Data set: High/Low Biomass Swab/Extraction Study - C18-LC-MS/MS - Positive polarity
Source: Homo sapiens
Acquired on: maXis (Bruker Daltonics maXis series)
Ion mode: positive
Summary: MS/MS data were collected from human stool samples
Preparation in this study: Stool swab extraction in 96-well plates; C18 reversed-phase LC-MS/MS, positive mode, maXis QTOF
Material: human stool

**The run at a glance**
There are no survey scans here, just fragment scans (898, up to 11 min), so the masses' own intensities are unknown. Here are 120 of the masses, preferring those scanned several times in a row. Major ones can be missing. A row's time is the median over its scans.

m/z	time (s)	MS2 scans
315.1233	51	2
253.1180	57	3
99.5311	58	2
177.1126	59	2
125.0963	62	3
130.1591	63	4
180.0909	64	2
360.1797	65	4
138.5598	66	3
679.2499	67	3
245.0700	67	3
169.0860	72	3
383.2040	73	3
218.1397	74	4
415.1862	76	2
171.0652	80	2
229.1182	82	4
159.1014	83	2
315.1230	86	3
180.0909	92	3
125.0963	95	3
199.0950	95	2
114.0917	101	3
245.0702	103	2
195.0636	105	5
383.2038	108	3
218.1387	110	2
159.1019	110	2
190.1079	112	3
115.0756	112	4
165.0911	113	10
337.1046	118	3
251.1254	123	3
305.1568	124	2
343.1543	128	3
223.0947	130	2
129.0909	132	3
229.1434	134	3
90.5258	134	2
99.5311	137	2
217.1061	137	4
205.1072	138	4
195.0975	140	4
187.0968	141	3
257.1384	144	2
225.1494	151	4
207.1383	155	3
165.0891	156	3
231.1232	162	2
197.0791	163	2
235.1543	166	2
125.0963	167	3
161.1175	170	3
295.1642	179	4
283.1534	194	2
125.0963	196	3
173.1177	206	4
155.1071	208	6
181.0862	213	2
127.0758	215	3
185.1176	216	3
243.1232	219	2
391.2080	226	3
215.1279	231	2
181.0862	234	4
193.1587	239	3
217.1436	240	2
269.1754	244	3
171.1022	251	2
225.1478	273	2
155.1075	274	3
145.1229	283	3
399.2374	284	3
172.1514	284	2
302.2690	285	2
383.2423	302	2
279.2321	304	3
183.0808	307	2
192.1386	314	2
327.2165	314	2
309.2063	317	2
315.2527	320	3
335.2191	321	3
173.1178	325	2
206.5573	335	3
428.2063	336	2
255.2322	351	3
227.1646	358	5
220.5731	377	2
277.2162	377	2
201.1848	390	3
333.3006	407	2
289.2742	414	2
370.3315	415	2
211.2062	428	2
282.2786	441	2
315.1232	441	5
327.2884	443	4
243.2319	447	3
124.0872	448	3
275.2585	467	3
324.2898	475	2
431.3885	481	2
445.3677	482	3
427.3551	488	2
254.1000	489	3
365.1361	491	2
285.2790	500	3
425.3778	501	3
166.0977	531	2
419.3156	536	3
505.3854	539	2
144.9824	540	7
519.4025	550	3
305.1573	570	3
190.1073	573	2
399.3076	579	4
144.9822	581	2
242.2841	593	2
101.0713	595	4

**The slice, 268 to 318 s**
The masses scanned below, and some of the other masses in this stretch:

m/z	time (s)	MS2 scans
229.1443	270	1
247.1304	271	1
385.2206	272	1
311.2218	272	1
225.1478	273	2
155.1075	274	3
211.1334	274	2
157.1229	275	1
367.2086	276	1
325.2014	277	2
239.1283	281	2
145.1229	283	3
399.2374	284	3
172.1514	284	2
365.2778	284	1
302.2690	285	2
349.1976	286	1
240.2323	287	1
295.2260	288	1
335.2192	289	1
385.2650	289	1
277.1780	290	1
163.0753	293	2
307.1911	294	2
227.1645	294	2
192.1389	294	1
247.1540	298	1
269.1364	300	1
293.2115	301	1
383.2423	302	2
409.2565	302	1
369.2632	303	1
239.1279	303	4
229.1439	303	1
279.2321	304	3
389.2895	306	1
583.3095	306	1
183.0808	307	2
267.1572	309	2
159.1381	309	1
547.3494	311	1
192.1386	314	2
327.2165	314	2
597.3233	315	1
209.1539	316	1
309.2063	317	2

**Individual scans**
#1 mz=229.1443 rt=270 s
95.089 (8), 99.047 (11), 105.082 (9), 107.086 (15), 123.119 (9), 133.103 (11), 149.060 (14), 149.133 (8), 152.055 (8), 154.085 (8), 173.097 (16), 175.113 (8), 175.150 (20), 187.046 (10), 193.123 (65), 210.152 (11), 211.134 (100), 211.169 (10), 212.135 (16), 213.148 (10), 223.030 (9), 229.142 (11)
The ion is C12H21O4+. Estimated probability 0.97.
Fragment ions:
  107.086 C8H11+
  133.103 C10H13+
  149.060 C9H9O2+
  149.133 C11H17+
  175.113 C12H15O+
  193.123 C12H17O2+
  211.134 C12H19O3+
  229.142 precursor

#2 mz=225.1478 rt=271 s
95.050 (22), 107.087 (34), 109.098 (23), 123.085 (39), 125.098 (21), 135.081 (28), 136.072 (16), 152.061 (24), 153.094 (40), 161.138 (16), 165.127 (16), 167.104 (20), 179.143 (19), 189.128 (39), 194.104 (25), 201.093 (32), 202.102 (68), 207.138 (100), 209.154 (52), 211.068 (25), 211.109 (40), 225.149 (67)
Ion formula probably C13H21O3+. Some main peaks are unassigned, so the spectrum may be mixed.

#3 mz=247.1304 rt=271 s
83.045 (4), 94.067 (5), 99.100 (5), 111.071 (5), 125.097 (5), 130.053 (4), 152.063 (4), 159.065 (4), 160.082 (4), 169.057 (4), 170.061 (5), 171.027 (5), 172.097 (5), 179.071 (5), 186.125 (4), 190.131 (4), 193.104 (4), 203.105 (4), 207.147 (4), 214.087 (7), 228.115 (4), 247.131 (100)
Ion formula probably C13H20NaO3+. This ion alone may not settle the call.

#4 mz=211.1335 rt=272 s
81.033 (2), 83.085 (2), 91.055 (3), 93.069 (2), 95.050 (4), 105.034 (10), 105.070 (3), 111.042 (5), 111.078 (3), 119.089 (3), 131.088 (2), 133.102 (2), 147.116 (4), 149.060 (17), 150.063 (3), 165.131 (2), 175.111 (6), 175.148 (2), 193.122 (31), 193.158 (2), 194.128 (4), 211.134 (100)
The ion is C12H19O3+. Estimated probability 1.00.
Fragment ions:
  81.033 C5H5O+
  83.085 C6H11+
  91.055 C7H7+
  93.069 C7H9+
  95.050 C6H7O+
  105.034 C7H5O+
  105.070 C8H9+
  133.102 C10H13+
  147.116 C11H15+
  149.060 C9H9O2+
  175.111 C12H15O+
  193.122 C12H17O2+
  211.134 precursor

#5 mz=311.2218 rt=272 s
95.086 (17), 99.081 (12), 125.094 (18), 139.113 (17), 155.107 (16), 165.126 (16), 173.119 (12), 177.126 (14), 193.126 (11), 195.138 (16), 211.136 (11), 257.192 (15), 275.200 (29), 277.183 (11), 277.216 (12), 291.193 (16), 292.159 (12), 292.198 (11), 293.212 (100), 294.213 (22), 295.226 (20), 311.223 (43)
The ion is C18H31O4+. Estimated probability 0.98.
Fragment ions:
  95.086 C7H11+
  99.081 C6H11O+
  139.113 C9H15O+
  155.107 C9H15O2+
  165.126 C11H17O+
  177.126 C12H17O+
  195.138 C12H19O2+
  257.192 C18H25O+
  275.200 C18H27O2+
  293.212 C18H29O3+
  311.223 precursor

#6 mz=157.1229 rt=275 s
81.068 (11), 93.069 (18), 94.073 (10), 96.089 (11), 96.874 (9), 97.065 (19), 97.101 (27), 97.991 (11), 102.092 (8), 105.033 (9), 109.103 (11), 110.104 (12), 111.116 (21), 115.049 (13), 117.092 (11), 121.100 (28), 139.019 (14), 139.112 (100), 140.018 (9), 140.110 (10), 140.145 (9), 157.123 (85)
Ion C9H17O2+, likely [M+H]+ of C9H16O2; structure open. Estimated probability 0.92. Class: Lactones.
Fragment ions:
  93.069 C7H9+
  97.065 C6H9O+
  97.101 C7H13+
  109.103 C8H13+
  111.116 C8H15+
  117.092 C6H13O2+
  121.100 C9H13+
  139.112 C9H15O+
  157.123 precursor
Candidates for C9H16O2 [M+H]+, with the chance of each:
  Delta-nonalactone, CCCCC1CCCC(=O)O1, p=0.12
  -Nonanolactone, CCCCCC1CCC(=O)O1, p=0.07
  3-Methyl-4-octanolide, CCCCC1OC(=O)CC1C, p=0.06
  none of these, p=0.75

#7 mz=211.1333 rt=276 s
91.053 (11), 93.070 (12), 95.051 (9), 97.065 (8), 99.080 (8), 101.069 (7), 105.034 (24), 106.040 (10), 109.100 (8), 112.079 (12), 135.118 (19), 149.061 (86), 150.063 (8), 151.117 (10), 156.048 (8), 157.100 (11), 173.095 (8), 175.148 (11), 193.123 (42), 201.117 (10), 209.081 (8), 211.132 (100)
The ion is C12H19O3+. Estimated probability 0.97.
Fragment ions:
  91.053 C7H7+
  93.070 C7H9+
  97.065 C6H9O+
  99.080 C6H11O+
  105.034 C7H5O+
  109.100 C8H13+
  135.118 C10H15+
  149.061 C9H9O2+
  157.100 C12H13+
  193.123 C12H17O2+
  211.132 precursor

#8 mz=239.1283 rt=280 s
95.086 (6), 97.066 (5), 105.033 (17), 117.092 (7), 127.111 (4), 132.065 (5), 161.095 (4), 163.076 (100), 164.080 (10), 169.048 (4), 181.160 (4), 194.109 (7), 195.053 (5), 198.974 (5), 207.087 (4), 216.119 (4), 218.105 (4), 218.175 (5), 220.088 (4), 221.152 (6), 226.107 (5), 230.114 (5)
Ion C13H19O4+, likely [M+H]+ of C13H18O4; structure open. Estimated probability 0.92.
Fragment ions:
  95.086 C7H11+
  97.066 C6H9O+
  105.033 C7H5O+
  117.092 C6H13O2+
  127.111 C8H15O+
  161.095 C11H13O+
  163.076 C10H11O2+
Candidates for C13H18O4 [M+H]+, with the chance of each:
  1-(2-hydroxypropoxy)propan-2-yl benzoate, CC(O)COCC(C)OC(=O)c1ccccc1, p=0.29
  1-(1-hydroxypropan-2-yloxy)propan-2-yl benzoate, CC(CO)OCC(C)OC(=O)c1ccccc1, p=0.08
  none of these, p=0.63

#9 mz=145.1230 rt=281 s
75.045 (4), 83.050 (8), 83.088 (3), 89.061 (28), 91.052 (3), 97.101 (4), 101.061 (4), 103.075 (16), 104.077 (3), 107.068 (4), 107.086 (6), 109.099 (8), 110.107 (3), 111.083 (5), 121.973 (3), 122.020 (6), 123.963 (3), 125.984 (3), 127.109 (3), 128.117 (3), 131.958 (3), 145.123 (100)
Ion C8H17O2+, likely [M+H]+ of C8H16O2; structure open. Estimated probability 0.94.
Fragment ions:
  75.045 C3H7O2+
  83.050 C5H7O+
  97.101 C7H13+
  101.061 C5H9O2+
  103.075 C5H11O2+
  145.123 precursor
Candidates for C8H16O2 [M+H]+, with the chance of each:
  octanoate, CCCCCCCC(=O)O, p=0.31
  Hexyl acetate, CCCCCCOC(C)=O, p=0.16
  Methyl heptanoate, CCCCCCC(=O)OC, p=0.08
  none of these, p=0.45

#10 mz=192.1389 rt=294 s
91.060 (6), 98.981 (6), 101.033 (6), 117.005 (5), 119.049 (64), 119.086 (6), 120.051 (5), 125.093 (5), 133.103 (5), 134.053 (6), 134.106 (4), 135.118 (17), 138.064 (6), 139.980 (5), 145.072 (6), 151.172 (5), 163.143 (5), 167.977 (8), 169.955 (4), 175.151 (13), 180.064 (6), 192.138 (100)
The ion is C12H18NO+. Estimated probability 0.99.
Fragment ions:
  119.049 C8H7O+
  119.086 C9H11+
  133.103 C10H13+
  135.118 C10H15+
  192.138 precursor

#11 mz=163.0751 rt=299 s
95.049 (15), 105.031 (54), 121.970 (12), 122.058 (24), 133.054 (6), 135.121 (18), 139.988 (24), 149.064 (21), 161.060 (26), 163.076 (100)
Ion formula probably C10H11O2+. A better scan would help confirm this.

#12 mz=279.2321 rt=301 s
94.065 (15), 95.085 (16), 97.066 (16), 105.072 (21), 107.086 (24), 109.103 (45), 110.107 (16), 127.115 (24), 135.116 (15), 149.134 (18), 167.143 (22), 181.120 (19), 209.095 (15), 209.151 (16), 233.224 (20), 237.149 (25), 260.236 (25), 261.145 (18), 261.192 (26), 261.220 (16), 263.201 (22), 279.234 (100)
The ion is C18H31O2+. Some main peaks are unassigned, so the spectrum may be mixed.

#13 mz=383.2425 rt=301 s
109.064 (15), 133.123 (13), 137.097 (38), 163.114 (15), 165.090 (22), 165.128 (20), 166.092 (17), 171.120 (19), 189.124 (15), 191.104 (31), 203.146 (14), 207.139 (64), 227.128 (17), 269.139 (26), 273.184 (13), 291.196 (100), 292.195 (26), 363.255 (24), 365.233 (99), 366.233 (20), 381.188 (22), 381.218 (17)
Ion formula probably C21H35O6+.

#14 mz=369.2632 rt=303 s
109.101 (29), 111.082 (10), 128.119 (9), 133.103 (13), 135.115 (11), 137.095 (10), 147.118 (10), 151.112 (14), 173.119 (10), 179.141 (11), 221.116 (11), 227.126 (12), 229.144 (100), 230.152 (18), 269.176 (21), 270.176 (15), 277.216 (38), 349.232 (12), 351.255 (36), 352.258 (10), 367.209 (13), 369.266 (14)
Ion formula probably C21H37O5+. Estimated probability 0.80.
Fragment ions:
  109.101 C8H13+
  111.082 C7H11O+
  137.095 C9H13O+
  147.118 C11H15+
  151.112 C10H15O+
  173.119 C9H17O3+
  229.144 C12H21O4+
  269.176 C15H25O4+
  277.216 C18H29O2+
  351.255 C21H35O4+
  369.266 precursor

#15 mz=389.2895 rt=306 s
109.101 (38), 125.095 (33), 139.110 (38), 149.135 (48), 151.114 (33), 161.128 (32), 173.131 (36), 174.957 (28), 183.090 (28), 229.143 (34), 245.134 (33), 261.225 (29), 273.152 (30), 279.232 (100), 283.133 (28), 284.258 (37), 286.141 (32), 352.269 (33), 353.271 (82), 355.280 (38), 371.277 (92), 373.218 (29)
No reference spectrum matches. No formula scored well. Losses from the precursor: H2O to 371.277.

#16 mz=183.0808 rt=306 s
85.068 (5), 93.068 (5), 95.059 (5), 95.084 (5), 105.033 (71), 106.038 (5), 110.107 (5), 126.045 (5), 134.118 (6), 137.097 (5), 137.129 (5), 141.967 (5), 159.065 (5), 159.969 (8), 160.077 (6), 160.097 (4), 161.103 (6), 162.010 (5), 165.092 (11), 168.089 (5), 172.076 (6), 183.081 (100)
[M+H]+ of C13H10O; best candidate, uncertain: Benzophenone, O=C(c1ccccc1)c1ccccc1. Estimated probability 0.56. Class: Benzene and substituted derivatives.
Fragment ions:
  105.033 C7H5O+
  183.081 precursor
Candidates for C13H10O [M+H]+, with the chance of each:
  Benzophenone, O=C(c1ccccc1)c1ccccc1, p=0.56
  Atractylodin, CC=CC#CC#CC=Cc1ccco1, p=0.04
  none of these, p=0.40

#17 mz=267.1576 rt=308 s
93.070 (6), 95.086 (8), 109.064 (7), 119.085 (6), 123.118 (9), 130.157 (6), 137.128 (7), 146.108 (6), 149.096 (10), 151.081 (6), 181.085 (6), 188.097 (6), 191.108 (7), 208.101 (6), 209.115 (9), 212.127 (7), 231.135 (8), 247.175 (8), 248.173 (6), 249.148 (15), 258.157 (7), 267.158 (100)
Ion formula probably C15H23O4+. This spectrum alone may not be enough to confirm it.

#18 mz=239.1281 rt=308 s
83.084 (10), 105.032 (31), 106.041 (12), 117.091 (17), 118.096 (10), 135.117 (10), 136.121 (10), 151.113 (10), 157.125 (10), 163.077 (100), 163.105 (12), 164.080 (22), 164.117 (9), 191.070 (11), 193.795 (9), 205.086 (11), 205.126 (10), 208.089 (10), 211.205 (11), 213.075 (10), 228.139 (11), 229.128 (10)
Ion formula probably C13H19O4+. Estimated probability 0.81.
Fragment ions:
  83.084 C6H11+
  105.032 C7H5O+
  117.091 C6H13O2+
  135.117 C10H15+
  151.113 C10H15O+
  163.077 C10H11O2+
  191.070 C11H11O3+
  205.086 C12H13O3+
Candidates for C13H18O4 [M+H]+, with the chance of each:
  1-(2-hydroxypropoxy)propan-2-yl benzoate, CC(O)COCC(C)OC(=O)c1ccccc1, p=0.38
  1-(1-hydroxypropan-2-yloxy)propan-2-yl benzoate, CC(CO)OCC(C)OC(=O)c1ccccc1, p=0.07
  none of these, p=0.55

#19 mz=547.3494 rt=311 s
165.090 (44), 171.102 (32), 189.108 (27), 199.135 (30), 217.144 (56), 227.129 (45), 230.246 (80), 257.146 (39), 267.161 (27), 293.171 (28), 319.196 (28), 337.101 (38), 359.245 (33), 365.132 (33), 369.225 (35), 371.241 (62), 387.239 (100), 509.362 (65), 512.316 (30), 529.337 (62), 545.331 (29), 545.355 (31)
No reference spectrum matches. No formula scored well. Losses from the precursor: H2O to 529.337.

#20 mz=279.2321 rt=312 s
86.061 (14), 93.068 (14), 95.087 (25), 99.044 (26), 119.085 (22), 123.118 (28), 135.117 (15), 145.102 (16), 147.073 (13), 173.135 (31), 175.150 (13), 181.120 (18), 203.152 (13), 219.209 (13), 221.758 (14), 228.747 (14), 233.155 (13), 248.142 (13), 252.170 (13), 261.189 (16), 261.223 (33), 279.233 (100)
The ion is C18H31O2+.

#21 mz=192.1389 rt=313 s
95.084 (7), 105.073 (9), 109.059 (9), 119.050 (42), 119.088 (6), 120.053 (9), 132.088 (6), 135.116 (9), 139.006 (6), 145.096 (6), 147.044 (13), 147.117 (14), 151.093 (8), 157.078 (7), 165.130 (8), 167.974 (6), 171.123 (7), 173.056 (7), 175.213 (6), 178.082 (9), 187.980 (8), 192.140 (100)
Ion formula probably C12H18NO+.

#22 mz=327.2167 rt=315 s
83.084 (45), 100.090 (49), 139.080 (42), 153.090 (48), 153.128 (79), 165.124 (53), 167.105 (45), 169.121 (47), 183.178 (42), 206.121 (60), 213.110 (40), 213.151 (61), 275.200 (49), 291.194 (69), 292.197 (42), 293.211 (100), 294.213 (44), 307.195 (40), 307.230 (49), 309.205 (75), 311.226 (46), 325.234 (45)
Ion formula probably C18H31O5+. Some main peaks are unassigned, so the spectrum may be mixed.

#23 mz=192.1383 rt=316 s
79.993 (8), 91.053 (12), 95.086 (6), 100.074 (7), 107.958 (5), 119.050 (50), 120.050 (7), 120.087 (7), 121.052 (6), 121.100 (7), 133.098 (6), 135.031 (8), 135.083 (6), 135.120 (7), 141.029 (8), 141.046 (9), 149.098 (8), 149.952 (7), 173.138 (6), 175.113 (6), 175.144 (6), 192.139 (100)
The ion is C12H18NO+.

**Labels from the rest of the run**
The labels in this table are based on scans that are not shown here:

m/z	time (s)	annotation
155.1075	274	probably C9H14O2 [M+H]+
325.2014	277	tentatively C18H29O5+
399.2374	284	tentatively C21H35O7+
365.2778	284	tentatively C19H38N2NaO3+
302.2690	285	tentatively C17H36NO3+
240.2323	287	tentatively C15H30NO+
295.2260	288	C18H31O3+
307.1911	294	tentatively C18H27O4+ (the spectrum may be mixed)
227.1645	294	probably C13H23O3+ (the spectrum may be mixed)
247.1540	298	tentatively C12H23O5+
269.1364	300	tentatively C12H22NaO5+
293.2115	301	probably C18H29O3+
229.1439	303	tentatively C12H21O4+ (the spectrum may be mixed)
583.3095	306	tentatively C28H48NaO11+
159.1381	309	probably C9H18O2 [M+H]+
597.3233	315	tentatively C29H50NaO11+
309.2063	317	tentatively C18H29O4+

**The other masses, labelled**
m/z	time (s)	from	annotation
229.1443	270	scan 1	C12H21O4+
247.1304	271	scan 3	tentatively C13H20NaO3+
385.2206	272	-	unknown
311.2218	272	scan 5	C18H31O4+
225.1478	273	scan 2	tentatively C13H21O3+ (the spectrum may be mixed)
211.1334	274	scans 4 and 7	C12H19O3+
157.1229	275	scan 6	probably C9H16O2 [M+H]+
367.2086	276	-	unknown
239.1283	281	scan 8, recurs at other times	probably C13H18O4 [M+H]+ (perhaps background, or a peak's tail)
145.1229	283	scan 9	probably C8H16O2 [M+H]+
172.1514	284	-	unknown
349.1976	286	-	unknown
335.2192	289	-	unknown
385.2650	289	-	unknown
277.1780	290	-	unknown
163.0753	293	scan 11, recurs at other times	tentatively C10H11O2+ (perhaps background, or a peak's tail)
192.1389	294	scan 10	C12H18NO+
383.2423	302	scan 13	tentatively C21H35O6+
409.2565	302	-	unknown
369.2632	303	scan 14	tentatively C21H37O5+
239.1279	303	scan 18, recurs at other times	tentatively C13H19O4+ (perhaps background, or a peak's tail)
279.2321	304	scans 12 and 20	probably C18H31O2+ (the spectrum may be mixed)
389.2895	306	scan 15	unknown
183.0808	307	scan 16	tentatively Benzophenone, C13H10O [M+H]+, usually a lab contaminant
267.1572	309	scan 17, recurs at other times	tentatively C15H23O4+ (perhaps background, or a peak's tail)
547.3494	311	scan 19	unknown
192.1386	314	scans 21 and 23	tentatively C12H18NO+
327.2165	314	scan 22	tentatively C18H31O5+ (the spectrum may be mixed)
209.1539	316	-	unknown